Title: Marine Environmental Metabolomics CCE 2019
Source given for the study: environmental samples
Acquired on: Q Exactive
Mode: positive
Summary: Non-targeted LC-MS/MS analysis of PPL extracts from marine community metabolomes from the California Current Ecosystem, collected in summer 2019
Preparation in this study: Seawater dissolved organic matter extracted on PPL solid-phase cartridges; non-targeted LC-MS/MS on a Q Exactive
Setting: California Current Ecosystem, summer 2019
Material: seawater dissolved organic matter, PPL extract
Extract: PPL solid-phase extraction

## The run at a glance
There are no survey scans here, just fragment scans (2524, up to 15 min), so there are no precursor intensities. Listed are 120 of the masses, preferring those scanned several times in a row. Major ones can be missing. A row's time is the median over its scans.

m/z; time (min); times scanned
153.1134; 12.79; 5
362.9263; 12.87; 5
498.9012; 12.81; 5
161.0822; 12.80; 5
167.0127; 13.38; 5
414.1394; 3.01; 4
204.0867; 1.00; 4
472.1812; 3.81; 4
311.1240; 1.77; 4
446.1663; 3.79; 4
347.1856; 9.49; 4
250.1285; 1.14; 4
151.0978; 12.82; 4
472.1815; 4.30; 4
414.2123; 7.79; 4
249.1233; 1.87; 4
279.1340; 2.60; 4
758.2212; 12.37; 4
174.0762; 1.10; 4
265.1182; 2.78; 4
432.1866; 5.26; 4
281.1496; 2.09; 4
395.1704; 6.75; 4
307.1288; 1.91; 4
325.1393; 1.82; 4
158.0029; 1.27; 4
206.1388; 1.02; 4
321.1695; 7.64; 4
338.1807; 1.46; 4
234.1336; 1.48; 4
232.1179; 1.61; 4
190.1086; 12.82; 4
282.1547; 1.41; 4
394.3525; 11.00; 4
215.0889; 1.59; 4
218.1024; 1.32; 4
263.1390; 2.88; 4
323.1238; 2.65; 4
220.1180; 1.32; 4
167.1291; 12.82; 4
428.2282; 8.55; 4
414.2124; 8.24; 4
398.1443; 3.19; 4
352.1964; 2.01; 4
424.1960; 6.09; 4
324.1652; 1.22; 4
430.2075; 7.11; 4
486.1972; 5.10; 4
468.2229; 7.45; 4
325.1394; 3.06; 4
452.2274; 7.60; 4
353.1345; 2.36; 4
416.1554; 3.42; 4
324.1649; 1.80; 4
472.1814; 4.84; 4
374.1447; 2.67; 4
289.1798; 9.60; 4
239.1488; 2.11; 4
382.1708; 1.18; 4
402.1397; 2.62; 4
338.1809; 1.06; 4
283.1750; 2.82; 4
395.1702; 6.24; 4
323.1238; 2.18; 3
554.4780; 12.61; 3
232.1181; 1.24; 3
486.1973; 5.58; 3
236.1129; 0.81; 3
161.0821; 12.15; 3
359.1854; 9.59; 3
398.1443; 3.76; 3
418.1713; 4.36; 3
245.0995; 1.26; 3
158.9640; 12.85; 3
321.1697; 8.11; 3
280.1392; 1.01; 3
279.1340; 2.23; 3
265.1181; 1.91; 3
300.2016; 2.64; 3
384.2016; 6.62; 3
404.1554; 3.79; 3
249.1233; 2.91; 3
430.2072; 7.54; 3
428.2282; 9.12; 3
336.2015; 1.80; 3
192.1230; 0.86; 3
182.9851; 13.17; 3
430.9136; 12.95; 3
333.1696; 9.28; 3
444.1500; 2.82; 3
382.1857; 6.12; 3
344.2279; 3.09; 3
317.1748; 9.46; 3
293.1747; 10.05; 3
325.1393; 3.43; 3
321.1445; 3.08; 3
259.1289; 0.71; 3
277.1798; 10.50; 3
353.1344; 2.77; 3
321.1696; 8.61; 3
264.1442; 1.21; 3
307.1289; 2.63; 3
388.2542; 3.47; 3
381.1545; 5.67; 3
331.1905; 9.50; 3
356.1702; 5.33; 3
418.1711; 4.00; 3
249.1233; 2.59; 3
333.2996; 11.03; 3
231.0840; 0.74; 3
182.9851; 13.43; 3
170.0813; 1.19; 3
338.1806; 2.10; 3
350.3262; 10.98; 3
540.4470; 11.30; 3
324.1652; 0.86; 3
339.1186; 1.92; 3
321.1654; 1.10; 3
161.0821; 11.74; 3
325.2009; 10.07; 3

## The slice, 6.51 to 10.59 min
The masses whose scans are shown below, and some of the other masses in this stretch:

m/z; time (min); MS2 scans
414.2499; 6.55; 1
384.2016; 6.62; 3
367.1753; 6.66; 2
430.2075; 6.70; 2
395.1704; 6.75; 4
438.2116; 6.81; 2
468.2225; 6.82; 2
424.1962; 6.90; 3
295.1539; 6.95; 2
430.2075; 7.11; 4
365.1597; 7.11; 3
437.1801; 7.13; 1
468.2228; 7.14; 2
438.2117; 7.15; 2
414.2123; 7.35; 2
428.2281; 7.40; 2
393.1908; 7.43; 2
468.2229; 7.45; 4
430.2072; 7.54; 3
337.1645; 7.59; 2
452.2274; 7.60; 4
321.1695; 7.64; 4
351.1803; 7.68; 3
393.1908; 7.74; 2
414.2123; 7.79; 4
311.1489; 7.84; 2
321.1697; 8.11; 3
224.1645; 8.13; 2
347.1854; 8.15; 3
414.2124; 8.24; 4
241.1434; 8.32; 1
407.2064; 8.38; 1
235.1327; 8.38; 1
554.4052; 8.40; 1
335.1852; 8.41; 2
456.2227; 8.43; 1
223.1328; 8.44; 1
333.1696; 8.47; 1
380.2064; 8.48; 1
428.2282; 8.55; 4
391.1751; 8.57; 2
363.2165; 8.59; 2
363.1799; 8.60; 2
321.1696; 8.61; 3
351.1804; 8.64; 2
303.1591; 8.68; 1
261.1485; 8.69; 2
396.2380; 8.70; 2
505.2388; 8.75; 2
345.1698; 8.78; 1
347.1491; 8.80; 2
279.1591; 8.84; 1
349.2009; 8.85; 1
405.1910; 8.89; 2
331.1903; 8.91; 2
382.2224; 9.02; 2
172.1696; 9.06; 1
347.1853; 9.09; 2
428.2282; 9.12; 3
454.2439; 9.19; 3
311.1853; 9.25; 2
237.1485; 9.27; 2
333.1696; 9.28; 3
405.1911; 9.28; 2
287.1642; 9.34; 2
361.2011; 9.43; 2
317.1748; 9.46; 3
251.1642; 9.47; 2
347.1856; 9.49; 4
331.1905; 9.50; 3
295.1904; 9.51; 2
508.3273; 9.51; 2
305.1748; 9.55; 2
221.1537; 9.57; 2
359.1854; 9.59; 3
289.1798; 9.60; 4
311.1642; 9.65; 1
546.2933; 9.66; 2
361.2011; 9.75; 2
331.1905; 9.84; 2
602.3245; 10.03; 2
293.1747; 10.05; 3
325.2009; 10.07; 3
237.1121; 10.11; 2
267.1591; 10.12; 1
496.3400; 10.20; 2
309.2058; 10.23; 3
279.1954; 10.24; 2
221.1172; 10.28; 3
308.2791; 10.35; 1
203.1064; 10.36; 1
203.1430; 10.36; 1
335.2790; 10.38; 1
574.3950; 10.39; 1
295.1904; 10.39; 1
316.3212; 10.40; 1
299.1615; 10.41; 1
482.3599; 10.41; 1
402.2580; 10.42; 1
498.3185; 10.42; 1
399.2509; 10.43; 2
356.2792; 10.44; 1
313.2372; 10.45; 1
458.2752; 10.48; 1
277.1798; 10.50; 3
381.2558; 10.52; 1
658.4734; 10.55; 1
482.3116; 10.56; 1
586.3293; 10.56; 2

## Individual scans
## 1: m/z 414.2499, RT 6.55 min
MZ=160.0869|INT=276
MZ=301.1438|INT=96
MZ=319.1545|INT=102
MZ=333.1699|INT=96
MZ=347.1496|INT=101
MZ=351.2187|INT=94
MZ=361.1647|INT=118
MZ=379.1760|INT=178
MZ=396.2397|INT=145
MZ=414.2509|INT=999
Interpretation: The ion is C22H32N5O3+.

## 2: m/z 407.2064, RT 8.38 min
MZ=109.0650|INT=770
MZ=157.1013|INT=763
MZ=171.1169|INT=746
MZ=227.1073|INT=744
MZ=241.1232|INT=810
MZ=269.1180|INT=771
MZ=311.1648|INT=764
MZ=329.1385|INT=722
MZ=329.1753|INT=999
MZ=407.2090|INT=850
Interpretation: Ion C22H31O7+, likely [M+H]+ of C22H30O7; structure open. Estimated probability 0.87.
Assigned peaks:
- m/z 109.0650 C7H9O+
- m/z 157.1013 C12H13+
- m/z 171.1169 C13H15+
- m/z 227.1073 C15H15O2+
- m/z 241.1232 C16H17O2+
- m/z 311.1648 C20H23O3+
- m/z 329.1385 C19H21O5+
- m/z 329.1753 C20H25O4+
- m/z 407.2090 C22H31O7+ precursor

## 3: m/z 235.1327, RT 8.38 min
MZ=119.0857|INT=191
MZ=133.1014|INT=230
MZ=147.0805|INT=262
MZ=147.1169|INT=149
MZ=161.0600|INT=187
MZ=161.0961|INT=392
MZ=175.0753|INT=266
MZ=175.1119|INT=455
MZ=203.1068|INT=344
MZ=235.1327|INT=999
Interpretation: The ion is C14H19O3+. Estimated probability 1.00.
Assigned peaks:
- m/z 119.0857 C9H11+
- m/z 133.1014 C10H13+
- m/z 147.0805 C10H11O+
- m/z 147.1169 C11H15+
- m/z 161.0600 C10H9O2+
- m/z 161.0961 C11H13O+
- m/z 175.0753 C11H11O2+
- m/z 175.1119 C12H15O+
- m/z 203.1068 C13H15O2+
- m/z 235.1327 C14H19O3+ precursor

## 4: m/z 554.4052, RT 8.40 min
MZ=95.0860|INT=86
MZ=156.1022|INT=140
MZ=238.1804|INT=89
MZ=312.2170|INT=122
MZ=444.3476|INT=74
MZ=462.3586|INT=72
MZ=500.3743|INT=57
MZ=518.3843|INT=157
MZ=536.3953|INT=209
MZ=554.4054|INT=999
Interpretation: Ion C31H56NO7+, likely [M+H]+ of C31H55NO7; structure open. Estimated probability 0.86.
Assigned peaks:
- m/z 95.0860 C7H11+
- m/z 156.1022 C8H14NO2+
- m/z 238.1804 C14H24NO2+
- m/z 312.2170 C17H30NO4+
- m/z 444.3476 C28H46NO3+
- m/z 462.3586 C28H48NO4+
- m/z 500.3743 C31H50NO4+
- m/z 518.3843 C31H52NO5+
- m/z 536.3953 C31H54NO6+
- m/z 554.4054 C31H56NO7+ precursor

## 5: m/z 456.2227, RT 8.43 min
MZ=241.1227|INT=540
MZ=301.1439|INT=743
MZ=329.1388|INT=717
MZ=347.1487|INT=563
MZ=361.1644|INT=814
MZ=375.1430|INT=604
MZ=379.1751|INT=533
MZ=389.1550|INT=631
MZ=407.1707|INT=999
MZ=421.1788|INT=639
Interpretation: Ion C22H34NO9+, likely [M+NH4]+ of C22H30O9; structure open. Estimated probability 0.90.
Assigned peaks:
- m/z 241.1227 C16H17O2+
- m/z 329.1388 C19H21O5+
- m/z 379.1751 C20H27O7+
- m/z 407.1707 C21H27O8+

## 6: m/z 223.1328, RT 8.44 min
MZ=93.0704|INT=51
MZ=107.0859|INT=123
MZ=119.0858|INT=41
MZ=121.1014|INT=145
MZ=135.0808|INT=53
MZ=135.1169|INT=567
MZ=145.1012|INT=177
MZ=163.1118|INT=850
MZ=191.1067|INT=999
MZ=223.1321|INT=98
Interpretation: The ion is C13H19O3+. Estimated probability 1.00.
Assigned peaks:
- m/z 93.0704 C7H9+
- m/z 107.0859 C8H11+
- m/z 119.0858 C9H11+
- m/z 121.1014 C9H13+
- m/z 135.0808 C9H11O+
- m/z 135.1169 C10H15+
- m/z 145.1012 C11H13+
- m/z 163.1118 C11H15O+
- m/z 191.1067 C12H15O2+
- m/z 223.1321 C13H19O3+ precursor

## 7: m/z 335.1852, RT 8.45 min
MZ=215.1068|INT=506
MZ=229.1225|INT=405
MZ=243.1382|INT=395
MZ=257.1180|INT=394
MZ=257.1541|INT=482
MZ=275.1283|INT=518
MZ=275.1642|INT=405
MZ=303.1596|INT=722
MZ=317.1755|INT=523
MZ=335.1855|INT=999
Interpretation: The ion is C19H27O5+. Estimated probability 1.00.
Assigned peaks:
- m/z 215.1068 C14H15O2+
- m/z 229.1225 C15H17O2+
- m/z 243.1382 C16H19O2+
- m/z 257.1180 C16H17O3+
- m/z 257.1541 C17H21O2+
- m/z 275.1283 C16H19O4+
- m/z 275.1642 C17H23O3+
- m/z 303.1596 C18H23O4+
- m/z 317.1755 C19H25O4+
- m/z 335.1855 C19H27O5+ precursor

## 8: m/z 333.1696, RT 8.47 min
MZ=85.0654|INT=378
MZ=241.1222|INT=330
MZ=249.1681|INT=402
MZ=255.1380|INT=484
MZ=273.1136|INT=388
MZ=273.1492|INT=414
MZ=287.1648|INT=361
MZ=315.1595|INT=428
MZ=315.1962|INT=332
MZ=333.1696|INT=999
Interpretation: The ion is C19H25O5+. Estimated probability 0.98.
Assigned peaks:
- m/z 85.0654 C5H9O+
- m/z 241.1222 C16H17O2+
- m/z 255.1380 C17H19O2+
- m/z 273.1136 C16H17O4+
- m/z 273.1492 C17H21O3+
- m/z 287.1648 C18H23O3+
- m/z 315.1595 C19H23O4+
- m/z 333.1696 C19H25O5+ precursor

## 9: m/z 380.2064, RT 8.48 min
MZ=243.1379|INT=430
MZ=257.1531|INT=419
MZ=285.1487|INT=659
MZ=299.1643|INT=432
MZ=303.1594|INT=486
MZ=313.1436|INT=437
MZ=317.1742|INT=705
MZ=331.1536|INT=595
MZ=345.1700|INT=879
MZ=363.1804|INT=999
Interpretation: The ion is C20H30NO6+. Estimated probability 1.00.
Assigned peaks:
- m/z 243.1379 C16H19O2+
- m/z 285.1487 C18H21O3+
- m/z 299.1643 C19H23O3+
- m/z 303.1594 C18H23O4+
- m/z 313.1436 C19H21O4+
- m/z 345.1700 C20H25O5+
- m/z 363.1804 C20H27O6+

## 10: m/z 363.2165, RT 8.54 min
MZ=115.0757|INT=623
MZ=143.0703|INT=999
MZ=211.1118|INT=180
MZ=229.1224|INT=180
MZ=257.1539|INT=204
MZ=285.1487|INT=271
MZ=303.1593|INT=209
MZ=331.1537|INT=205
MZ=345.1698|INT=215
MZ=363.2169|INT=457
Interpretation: The ion is C21H31O5+. Estimated probability 1.00.
Assigned peaks:
- m/z 115.0757 C6H11O2+
- m/z 143.0703 C7H11O3+
- m/z 229.1224 C15H17O2+
- m/z 257.1539 C17H21O2+
- m/z 285.1487 C18H21O3+
- m/z 303.1593 C18H23O4+
- m/z 363.2169 C21H31O5+ precursor

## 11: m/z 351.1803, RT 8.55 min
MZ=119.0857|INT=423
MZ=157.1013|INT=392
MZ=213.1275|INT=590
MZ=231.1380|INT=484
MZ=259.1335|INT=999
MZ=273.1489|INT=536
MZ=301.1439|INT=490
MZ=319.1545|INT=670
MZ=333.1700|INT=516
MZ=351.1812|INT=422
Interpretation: The ion is C19H27O6+. Estimated probability 1.00.
Assigned peaks:
- m/z 119.0857 C9H11+
- m/z 157.1013 C12H13+
- m/z 213.1275 C15H17O+
- m/z 231.1380 C15H19O2+
- m/z 259.1335 C16H19O3+
- m/z 273.1489 C17H21O3+
- m/z 301.1439 C18H21O4+
- m/z 319.1545 C18H23O5+
- m/z 333.1700 C19H25O5+
- m/z 351.1812 C19H27O6+ precursor

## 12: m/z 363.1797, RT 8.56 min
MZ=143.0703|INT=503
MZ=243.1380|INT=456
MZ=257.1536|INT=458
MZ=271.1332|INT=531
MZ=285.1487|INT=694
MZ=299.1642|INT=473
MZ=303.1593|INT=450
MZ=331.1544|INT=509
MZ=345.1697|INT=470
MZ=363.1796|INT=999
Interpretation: The ion is C20H27O6+. Estimated probability 1.00.
Assigned peaks:
- m/z 143.0703 C7H11O3+
- m/z 243.1380 C16H19O2+
- m/z 257.1536 C17H21O2+
- m/z 271.1332 C17H19O3+
- m/z 285.1487 C18H21O3+
- m/z 299.1642 C19H23O3+
- m/z 303.1593 C18H23O4+
- m/z 331.1544 C19H23O5+
- m/z 345.1697 C20H25O5+
- m/z 363.1796 C20H27O6+ precursor

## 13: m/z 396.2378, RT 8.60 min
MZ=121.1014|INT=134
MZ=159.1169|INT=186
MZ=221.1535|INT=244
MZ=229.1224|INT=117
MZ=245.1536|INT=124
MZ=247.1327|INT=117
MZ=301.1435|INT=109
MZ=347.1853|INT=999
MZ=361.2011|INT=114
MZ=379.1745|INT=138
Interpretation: Ion C21H34NO6+, likely [M+NH4]+ of C21H30O6; structure open. Estimated probability 0.97.
Assigned peaks:
- m/z 121.1014 C9H13+
- m/z 159.1169 C12H15+
- m/z 221.1535 C14H21O2+
- m/z 245.1536 C16H21O2+
- m/z 247.1327 C15H19O3+
- m/z 301.1435 C18H21O4+
- m/z 347.1853 C20H27O5+
- m/z 361.2011 C21H29O5+

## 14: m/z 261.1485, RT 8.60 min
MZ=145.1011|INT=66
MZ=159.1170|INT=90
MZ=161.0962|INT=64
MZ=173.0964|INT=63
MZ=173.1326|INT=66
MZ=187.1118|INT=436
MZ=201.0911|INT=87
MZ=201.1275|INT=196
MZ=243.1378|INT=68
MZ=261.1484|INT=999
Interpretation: The ion is C16H21O3+. Estimated probability 1.00.
Assigned peaks:
- m/z 145.1011 C11H13+
- m/z 159.1170 C12H15+
- m/z 161.0962 C11H13O+
- m/z 173.0964 C12H13O+
- m/z 173.1326 C13H17+
- m/z 187.1118 C13H15O+
- m/z 201.0911 C13H13O2+
- m/z 201.1275 C14H17O+
- m/z 243.1378 C16H19O2+
- m/z 261.1484 C16H21O3+ precursor

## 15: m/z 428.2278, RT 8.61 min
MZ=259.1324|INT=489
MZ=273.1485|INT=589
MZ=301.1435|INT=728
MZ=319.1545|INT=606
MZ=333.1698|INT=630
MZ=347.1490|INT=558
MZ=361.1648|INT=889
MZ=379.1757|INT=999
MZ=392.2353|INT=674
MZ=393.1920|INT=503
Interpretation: Ion C21H34NO8+, likely [M+NH4]+ of C21H30O8; structure open. Estimated probability 0.97.
Assigned peaks:
- m/z 301.1435 C18H21O4+
- m/z 319.1545 C18H23O5+
- m/z 333.1698 C19H25O5+
- m/z 347.1490 C19H23O6+
- m/z 361.1648 C20H25O6+
- m/z 379.1757 C20H27O7+
- m/z 393.1920 C21H29O7+

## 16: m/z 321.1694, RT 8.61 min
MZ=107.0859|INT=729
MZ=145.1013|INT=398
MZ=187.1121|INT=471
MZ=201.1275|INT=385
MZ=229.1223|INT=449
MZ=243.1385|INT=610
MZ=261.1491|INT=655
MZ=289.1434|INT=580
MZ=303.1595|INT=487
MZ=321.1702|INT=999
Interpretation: The ion is C18H25O5+. Estimated probability 0.99.
Assigned peaks:
- m/z 107.0859 C8H11+
- m/z 145.1013 C11H13+
- m/z 187.1121 C13H15O+
- m/z 201.1275 C14H17O+
- m/z 229.1223 C15H17O2+
- m/z 243.1385 C16H19O2+
- m/z 261.1491 C16H21O3+
- m/z 289.1434 C17H21O4+
- m/z 303.1595 C18H23O4+
- m/z 321.1702 C18H25O5+ precursor

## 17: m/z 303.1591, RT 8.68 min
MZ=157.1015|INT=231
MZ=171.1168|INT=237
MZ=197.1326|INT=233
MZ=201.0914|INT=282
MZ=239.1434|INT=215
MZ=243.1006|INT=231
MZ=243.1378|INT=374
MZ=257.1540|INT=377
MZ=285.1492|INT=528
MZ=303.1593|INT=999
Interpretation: The ion is C18H23O4+. Estimated probability 1.00.
Assigned peaks:
- m/z 157.1015 C12H13+
- m/z 171.1168 C13H15+
- m/z 197.1326 C15H17+
- m/z 201.0914 C13H13O2+
- m/z 239.1434 C17H19O+
- m/z 243.1378 C16H19O2+
- m/z 257.1540 C17H21O2+
- m/z 285.1492 C18H21O3+
- m/z 303.1593 C18H23O4+ precursor

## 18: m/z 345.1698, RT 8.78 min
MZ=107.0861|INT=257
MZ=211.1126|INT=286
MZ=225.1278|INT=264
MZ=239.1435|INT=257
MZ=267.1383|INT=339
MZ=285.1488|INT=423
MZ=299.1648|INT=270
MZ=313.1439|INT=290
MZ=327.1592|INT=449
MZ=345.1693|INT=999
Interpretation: The ion is C20H25O5+. Estimated probability 1.00.
Assigned peaks:
- m/z 107.0861 C8H11+
- m/z 211.1126 C15H15O+
- m/z 225.1278 C16H17O+
- m/z 239.1435 C17H19O+
- m/z 267.1383 C18H19O2+
- m/z 285.1488 C18H21O3+
- m/z 299.1648 C19H23O3+
- m/z 313.1439 C19H21O4+
- m/z 327.1592 C20H23O4+
- m/z 345.1693 C20H25O5+ precursor

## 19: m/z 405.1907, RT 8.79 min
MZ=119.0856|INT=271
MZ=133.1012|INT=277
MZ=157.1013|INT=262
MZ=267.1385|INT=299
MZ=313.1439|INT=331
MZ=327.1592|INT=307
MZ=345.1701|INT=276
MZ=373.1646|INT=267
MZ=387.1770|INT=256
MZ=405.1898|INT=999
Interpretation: The ion is C22H29O7+. Estimated probability 1.00.
Assigned peaks:
- m/z 119.0856 C9H11+
- m/z 133.1012 C10H13+
- m/z 157.1013 C12H13+
- m/z 267.1385 C18H19O2+
- m/z 313.1439 C19H21O4+
- m/z 327.1592 C20H23O4+
- m/z 345.1701 C20H25O5+
- m/z 373.1646 C21H25O6+
- m/z 405.1898 C22H29O7+ precursor

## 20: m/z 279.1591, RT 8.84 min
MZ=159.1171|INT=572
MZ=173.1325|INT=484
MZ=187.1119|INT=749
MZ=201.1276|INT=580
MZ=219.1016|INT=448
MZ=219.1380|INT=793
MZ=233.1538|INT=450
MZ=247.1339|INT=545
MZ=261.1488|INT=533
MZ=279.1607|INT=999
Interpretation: The ion is C16H23O4+. Estimated probability 1.00.
Assigned peaks:
- m/z 159.1171 C12H15+
- m/z 173.1325 C13H17+
- m/z 187.1119 C13H15O+
- m/z 201.1276 C14H17O+
- m/z 219.1016 C13H15O3+
- m/z 219.1380 C14H19O2+
- m/z 233.1538 C15H21O2+
- m/z 247.1339 C15H19O3+
- m/z 261.1488 C16H21O3+
- m/z 279.1607 C16H23O4+ precursor

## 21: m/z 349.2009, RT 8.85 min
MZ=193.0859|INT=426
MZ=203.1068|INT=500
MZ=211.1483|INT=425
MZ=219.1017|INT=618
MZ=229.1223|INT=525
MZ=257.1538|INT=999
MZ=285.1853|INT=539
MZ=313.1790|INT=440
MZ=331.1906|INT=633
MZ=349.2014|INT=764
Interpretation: Ion C20H29O5+, likely [M+H]+ of C20H28O5; structure open. Estimated probability 0.87.
Assigned peaks:
- m/z 193.0859 C11H13O3+
- m/z 203.1068 C13H15O2+
- m/z 211.1483 C16H19+
- m/z 219.1017 C13H15O3+
- m/z 229.1223 C15H17O2+
- m/z 257.1538 C17H21O2+
- m/z 285.1853 C19H25O2+
- m/z 331.1906 C20H27O4+
- m/z 349.2014 C20H29O5+ precursor

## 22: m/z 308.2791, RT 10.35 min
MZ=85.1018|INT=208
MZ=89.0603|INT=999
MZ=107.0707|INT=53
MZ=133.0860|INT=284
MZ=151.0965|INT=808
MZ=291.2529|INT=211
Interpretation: [M+NH4]+ of C16H34O4; a weak lead is 2-[2-(2-decoxyethoxy)ethoxy]ethanol, CCCCCCCCCCOCCOCCOCCO or something close to it. Estimated probability 0.56. Class: Organooxygen compounds.
Assigned peaks:
- m/z 85.1018 C6H13+
- m/z 107.0707 C4H11O3+
- m/z 151.0965 C6H15O4+
- m/z 291.2529 C16H35O4+

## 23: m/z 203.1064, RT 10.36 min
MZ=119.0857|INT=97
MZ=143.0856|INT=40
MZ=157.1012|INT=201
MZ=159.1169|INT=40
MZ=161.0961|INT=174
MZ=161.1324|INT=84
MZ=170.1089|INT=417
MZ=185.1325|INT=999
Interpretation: The ion is C13H15O2+.

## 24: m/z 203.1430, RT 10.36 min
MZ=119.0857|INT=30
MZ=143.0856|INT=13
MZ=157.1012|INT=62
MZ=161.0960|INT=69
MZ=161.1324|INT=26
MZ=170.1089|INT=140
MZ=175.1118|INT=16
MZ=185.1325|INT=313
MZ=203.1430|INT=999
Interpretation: Ion C14H19O+, likely [M+H]+ of C14H18O; structure open. Estimated probability 0.72.
Assigned peaks:
- m/z 119.0857 C9H11+
- m/z 143.0856 C11H11+
- m/z 157.1012 C12H13+
- m/z 161.0960 C11H13O+
- m/z 161.1324 C12H17+
- m/z 170.1089 C13H14+•
- m/z 175.1118 C12H15O+
- m/z 185.1325 C14H17+
- m/z 203.1430 C14H19O+ precursor

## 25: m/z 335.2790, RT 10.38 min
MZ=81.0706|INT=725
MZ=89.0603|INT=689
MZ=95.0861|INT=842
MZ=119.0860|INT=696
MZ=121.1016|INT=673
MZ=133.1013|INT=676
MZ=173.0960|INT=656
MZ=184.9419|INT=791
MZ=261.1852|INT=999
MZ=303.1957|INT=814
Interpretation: The ion is C18H39O5+. A better scan would help confirm this.

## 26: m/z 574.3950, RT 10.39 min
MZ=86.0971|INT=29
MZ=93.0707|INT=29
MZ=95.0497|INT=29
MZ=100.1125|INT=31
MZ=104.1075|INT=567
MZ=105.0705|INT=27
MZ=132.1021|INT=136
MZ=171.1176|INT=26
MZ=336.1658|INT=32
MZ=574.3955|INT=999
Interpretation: Formula candidates: C30H56NO9+, score 0.80. Under C30H56NO9+: fragments: 336.1658 C14H26NO8+, 171.1176 C13H15+, 105.0705 C8H9+, 95.0497 C6H7O+, 93.0707 C7H9+.

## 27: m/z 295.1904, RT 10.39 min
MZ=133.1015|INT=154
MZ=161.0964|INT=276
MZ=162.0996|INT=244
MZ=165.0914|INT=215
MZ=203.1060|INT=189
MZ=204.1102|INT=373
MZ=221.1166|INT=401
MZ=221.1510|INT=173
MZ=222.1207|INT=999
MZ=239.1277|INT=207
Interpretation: Ion C17H27O4+, likely [M+H]+ of C17H26O4; structure open.

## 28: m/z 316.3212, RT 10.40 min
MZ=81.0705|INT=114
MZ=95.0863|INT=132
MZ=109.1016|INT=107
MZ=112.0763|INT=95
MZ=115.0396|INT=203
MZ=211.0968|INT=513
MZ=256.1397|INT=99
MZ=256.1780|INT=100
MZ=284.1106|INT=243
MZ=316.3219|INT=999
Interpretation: Ion formula probably C19H42NO2+. The call may need more than this one scan.

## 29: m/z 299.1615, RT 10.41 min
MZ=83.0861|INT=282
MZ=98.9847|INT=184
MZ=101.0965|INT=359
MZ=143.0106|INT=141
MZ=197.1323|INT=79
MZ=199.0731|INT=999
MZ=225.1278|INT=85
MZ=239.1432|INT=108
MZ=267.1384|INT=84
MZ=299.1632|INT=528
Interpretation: Likely Bis(2-butoxyethyl) hydrogen phosphate, CCCCOCCOP(=O)(O)OCCOCCCC or a close isomer (C12H27O6P, [M+H]+). Estimated probability 0.82. Class: Organic phosphoric acids and derivatives.
Structure candidates for C12H27O6P [M+H]+, most likely first:
- Bis(2-butoxyethyl) hydrogen phosphate, CCCCOCCOP(=O)(O)OCCOCCCC, p=31%
- other, p=69%
Assigned peaks:
- m/z 83.0861 C6H11+
- m/z 98.9847 H4O4P+
- m/z 101.0965 C6H13O+
- m/z 143.0106 C2H8O5P+
- m/z 199.0731 C6H16O5P+
- m/z 299.1632 C12H28O6P+ precursor

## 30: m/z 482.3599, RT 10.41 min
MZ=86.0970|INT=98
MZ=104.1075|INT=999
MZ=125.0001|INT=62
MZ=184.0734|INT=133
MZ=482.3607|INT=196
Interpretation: Likely the lipid LPC O-16:0 (C24H52NO6P, [M+H]+). Estimated probability 0.84.
Assigned peaks:
- m/z 86.0970 C5H12N+
- m/z 104.1075 C5H14NO+
- m/z 125.0001 C2H6O4P+
- m/z 184.0734 C5H15NO4P+
- m/z 482.3607 C24H53NO6P+ precursor

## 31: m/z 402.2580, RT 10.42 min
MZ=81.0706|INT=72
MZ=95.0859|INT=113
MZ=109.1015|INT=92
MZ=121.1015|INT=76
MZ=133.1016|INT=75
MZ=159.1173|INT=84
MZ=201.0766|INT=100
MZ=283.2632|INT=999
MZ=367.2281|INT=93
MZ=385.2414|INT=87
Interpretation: Small ions: 159.1173 C12H15+, 133.1016 C10H13+, 121.1015 C9H13+, 109.1015 C8H13+, 95.0859 C7H11+, 81.0706 C6H9+.

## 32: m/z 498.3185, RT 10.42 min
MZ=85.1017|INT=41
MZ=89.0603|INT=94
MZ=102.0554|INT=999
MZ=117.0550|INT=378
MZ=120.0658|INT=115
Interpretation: Formula candidates: C23H49NO8P+, score 0.41. Small ions: 120.0658 C4H10NO3+, 117.0550 C5H9O3+, 102.0554 C4H8NO2+, 89.0603 C4H9O2+.

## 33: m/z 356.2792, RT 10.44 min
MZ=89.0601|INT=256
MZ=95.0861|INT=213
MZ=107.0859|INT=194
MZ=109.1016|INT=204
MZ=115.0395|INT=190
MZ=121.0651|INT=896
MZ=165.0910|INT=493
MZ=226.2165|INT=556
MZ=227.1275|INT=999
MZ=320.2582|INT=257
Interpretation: The ion is C20H38NO4+. Estimated probability 1.00.
Assigned peaks:
- m/z 95.0861 C7H11+
- m/z 107.0859 C8H11+
- m/z 109.1016 C8H13+
- m/z 115.0395 C5H7O3+
- m/z 121.0651 C8H9O+
- m/z 165.0910 C10H13O2+
- m/z 226.2165 C14H28NO+

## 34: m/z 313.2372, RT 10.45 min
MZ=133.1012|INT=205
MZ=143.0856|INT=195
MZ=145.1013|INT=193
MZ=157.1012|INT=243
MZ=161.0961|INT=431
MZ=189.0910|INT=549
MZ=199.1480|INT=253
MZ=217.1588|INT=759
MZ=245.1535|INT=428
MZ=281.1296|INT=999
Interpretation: The ion is C18H33O4+. A better scan would help confirm this. Estimated probability 0.98.
Assigned peaks:
- m/z 133.1012 C10H13+
- m/z 143.0856 C11H11+
- m/z 145.1013 C11H13+
- m/z 157.1012 C12H13+
- m/z 161.0961 C11H13O+
- m/z 199.1480 C15H19+
- m/z 217.1588 C15H21O+

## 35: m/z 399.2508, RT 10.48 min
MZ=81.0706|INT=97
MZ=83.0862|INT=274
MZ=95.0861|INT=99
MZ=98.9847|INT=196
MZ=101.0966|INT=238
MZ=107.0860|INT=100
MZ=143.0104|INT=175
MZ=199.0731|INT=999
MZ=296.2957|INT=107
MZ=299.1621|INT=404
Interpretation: [M+H]+ of C18H39O7P, probably Tri(butoxyethyl)phosphate, CCCCOCCOP(=O)(OCCOCCCC)OCCOCCCC. Estimated probability 0.87. Class: Organic phosphoric acids and derivatives.
Structure candidates for C18H39O7P [M+H]+, most likely first:
- Tri(butoxyethyl)phosphate, CCCCOCCOP(=O)(OCCOCCCC)OCCOCCCC, p=87%
- other, p=13%
Assigned peaks:
- m/z 81.0706 C6H9+
- m/z 83.0862 C6H11+
- m/z 95.0861 C7H11+
- m/z 98.9847 H4O4P+
- m/z 101.0966 C6H13O+ (piece *CCOCCCC)
- m/z 107.0860 C8H11+
- m/z 143.0104 C2H8O5P+
- m/z 199.0731 C6H16O5P+
- m/z 299.1621 C12H28O6P+ (piece *OP(=O)(OCCOCCCC)OCCOCCCC)

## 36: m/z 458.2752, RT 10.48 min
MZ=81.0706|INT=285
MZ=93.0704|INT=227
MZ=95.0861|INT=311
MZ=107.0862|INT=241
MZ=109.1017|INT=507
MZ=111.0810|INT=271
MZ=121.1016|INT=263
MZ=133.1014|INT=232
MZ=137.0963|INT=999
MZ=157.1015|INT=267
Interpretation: Ion C23H40NO8+, likely [M+NH4]+ of C23H36O8; structure open. Estimated probability 0.82.
Assigned peaks:
- m/z 81.0706 C6H9+
- m/z 93.0704 C7H9+
- m/z 95.0861 C7H11+
- m/z 107.0862 C8H11+
- m/z 109.1017 C8H13+
- m/z 111.0810 C7H11O+
- m/z 121.1016 C9H13+
- m/z 133.1014 C10H13+
- m/z 137.0963 C9H13O+
- m/z 157.1015 C12H13+

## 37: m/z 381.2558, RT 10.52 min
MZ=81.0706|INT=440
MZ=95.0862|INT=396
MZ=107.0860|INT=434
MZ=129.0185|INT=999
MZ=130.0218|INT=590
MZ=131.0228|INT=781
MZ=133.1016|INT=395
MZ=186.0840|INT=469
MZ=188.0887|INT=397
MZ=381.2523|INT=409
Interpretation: Small ions: 133.1016 C10H13+, 129.0185 C5H5O4+, 107.0860 C8H11+, 95.0862 C7H11+, 81.0706 C6H9+.

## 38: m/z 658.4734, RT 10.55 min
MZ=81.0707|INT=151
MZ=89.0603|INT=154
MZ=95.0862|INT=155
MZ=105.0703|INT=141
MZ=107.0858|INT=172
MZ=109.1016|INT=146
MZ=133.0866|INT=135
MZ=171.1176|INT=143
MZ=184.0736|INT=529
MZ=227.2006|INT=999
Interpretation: Small ions: 171.1176 C13H15+, 133.0866 C6H13O3+, 109.1016 C8H13+, 107.0858 C8H11+, 105.0703 C8H9+, 95.0862 C7H11+, 89.0603 C4H9O2+.

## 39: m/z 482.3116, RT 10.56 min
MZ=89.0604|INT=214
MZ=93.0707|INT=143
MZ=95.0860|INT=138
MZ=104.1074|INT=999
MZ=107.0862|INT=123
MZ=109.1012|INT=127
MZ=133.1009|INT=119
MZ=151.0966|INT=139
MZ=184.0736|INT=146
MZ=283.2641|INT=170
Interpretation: Ion formula probably C26H44NO7+. A better scan would help confirm this. Estimated probability 0.71.
Assigned peaks:
- m/z 93.0707 C7H9+
- m/z 95.0860 C7H11+
- m/z 104.1074 C5H14NO+
- m/z 107.0862 C8H11+
- m/z 109.1012 C8H13+
- m/z 133.1009 C10H13+
- m/z 151.0966 C6H15O4+
- m/z 283.2641 C18H35O2+

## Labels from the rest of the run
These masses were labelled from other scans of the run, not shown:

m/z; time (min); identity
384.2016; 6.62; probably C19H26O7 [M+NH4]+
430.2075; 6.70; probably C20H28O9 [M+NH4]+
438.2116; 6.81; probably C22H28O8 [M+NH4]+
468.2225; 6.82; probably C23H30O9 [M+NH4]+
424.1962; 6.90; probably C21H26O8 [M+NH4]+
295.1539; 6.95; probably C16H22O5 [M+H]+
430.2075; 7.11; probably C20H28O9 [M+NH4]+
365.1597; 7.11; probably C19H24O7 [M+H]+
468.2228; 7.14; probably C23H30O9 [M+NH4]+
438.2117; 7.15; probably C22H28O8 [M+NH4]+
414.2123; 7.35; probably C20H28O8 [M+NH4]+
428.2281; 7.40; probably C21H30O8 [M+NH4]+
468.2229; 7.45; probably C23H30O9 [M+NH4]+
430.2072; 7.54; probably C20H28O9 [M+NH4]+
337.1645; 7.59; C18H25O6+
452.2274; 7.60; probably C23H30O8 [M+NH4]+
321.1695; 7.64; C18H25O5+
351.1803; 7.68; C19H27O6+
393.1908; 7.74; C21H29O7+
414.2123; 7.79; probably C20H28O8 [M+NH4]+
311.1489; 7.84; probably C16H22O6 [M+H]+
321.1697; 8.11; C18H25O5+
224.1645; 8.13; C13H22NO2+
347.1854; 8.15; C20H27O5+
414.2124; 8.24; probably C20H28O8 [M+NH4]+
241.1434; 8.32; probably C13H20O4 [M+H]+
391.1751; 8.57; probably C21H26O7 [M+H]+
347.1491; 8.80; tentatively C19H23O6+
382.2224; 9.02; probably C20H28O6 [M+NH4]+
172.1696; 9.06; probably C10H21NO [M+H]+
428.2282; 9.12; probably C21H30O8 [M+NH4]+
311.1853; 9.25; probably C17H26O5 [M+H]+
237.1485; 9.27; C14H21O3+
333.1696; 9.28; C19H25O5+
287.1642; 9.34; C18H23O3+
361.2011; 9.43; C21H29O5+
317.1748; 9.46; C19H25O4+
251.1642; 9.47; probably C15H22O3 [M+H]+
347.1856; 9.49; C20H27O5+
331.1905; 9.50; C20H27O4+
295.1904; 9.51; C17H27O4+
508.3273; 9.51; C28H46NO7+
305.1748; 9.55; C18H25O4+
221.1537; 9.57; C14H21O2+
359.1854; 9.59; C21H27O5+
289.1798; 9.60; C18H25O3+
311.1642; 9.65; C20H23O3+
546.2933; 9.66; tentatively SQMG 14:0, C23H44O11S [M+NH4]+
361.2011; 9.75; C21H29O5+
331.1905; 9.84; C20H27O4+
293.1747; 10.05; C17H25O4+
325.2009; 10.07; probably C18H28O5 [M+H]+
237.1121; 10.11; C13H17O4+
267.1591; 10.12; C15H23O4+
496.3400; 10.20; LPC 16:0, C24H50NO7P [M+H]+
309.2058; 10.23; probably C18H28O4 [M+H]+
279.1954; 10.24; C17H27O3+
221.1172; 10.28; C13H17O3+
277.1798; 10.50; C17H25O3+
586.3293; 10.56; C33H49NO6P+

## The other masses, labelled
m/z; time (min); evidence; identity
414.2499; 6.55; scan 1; probably C22H32N5O3+
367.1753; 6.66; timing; probably [M+H]+ of the molecule that gives 384.2016 (C19H26O7)
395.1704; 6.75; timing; probably [M+H-H2O]+ of the molecule that gives 430.2075 (C20H28O9)
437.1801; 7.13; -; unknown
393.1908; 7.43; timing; probably [M+H-H2O]+ of the molecule that gives 428.2281 (C21H30O8)
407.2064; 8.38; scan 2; probably C22H30O7 [M+H]+
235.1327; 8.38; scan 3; C14H19O3+
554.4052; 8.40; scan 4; probably C31H55NO7 [M+H]+
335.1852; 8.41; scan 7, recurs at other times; C19H27O5+ (perhaps background, or a peak's tail)
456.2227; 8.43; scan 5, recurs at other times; probably C22H30O9 [M+NH4]+ (perhaps background, or a peak's tail)
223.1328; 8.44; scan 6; C13H19O3+
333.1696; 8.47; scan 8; C19H25O5+
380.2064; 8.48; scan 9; C20H30NO6+
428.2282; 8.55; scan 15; probably C21H30O8 [M+NH4]+
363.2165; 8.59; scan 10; C21H31O5+
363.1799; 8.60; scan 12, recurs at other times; C20H27O6+ (perhaps background, or a peak's tail)
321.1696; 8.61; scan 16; C18H25O5+
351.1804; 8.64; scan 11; C19H27O6+
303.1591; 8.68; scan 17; C18H23O4+
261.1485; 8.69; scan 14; C16H21O3+
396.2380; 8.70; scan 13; probably C21H30O6 [M+NH4]+
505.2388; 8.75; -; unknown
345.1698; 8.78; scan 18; C20H25O5+
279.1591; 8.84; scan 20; C16H23O4+
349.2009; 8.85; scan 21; probably C20H28O5 [M+H]+
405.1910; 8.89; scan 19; C22H29O7+
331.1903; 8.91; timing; probably [M+H-H2O]+ of the molecule that gives 349.2009 (C20H28O5)
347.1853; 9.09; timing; probably [M+H-H2O]+ of the molecule that gives 382.2224 (C20H28O6)
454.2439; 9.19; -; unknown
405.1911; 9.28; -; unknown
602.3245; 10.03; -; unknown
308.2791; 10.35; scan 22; tentatively 2-[2-(2-decoxyethoxy)ethoxy]ethanol or an isomer, C16H34O4 [M+NH4]+, usually a lab contaminant
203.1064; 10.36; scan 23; probably C13H15O2+
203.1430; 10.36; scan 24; probably C14H18O [M+H]+
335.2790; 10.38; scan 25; probably C18H39O5+
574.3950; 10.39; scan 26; unknown
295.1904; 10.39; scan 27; probably C17H26O4 [M+H]+
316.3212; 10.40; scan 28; tentatively C19H42NO2+
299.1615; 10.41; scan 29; likely Bis(2-butoxyethyl) hydrogen phosphate or an isomer, C12H27O6P [M+H]+, usually a lab contaminant
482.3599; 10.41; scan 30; likely LPC O-16:0, C24H52NO6P [M+H]+
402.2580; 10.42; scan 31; unknown
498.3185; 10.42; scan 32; unknown
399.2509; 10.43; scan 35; likely Tri(butoxyethyl)phosphate, C18H39O7P [M+H]+, usually a lab contaminant
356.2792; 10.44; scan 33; C20H38NO4+
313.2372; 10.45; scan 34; probably C18H33O4+
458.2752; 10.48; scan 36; probably C23H36O8 [M+NH4]+
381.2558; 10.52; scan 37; unknown
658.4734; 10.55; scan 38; unknown
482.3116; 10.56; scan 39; tentatively C26H44NO7+

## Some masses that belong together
- At 6.62 min, 2 masses probably come from one molecule, C19H26O7: 384.2016 [M+NH4]+ and 367.1753 [M+H]+.
- At 6.70 min, 2 masses probably come from one molecule, C20H28O9: 430.2075 [M+NH4]+ and 395.1704 [M+H-H2O]+.
- At 7.40 min, 2 masses probably come from one molecule, C21H30O8: 428.2281 [M+NH4]+ and 393.1908 [M+H-H2O]+.
- At 8.85 min, 2 masses probably come from one molecule, C20H28O5: 349.2009 [M+H]+ and 331.1903 [M+H-H2O]+.
- At 9.02 min, 2 masses probably come from one molecule, C20H28O6: 382.2224 [M+NH4]+ and 347.1853 [M+H-H2O]+.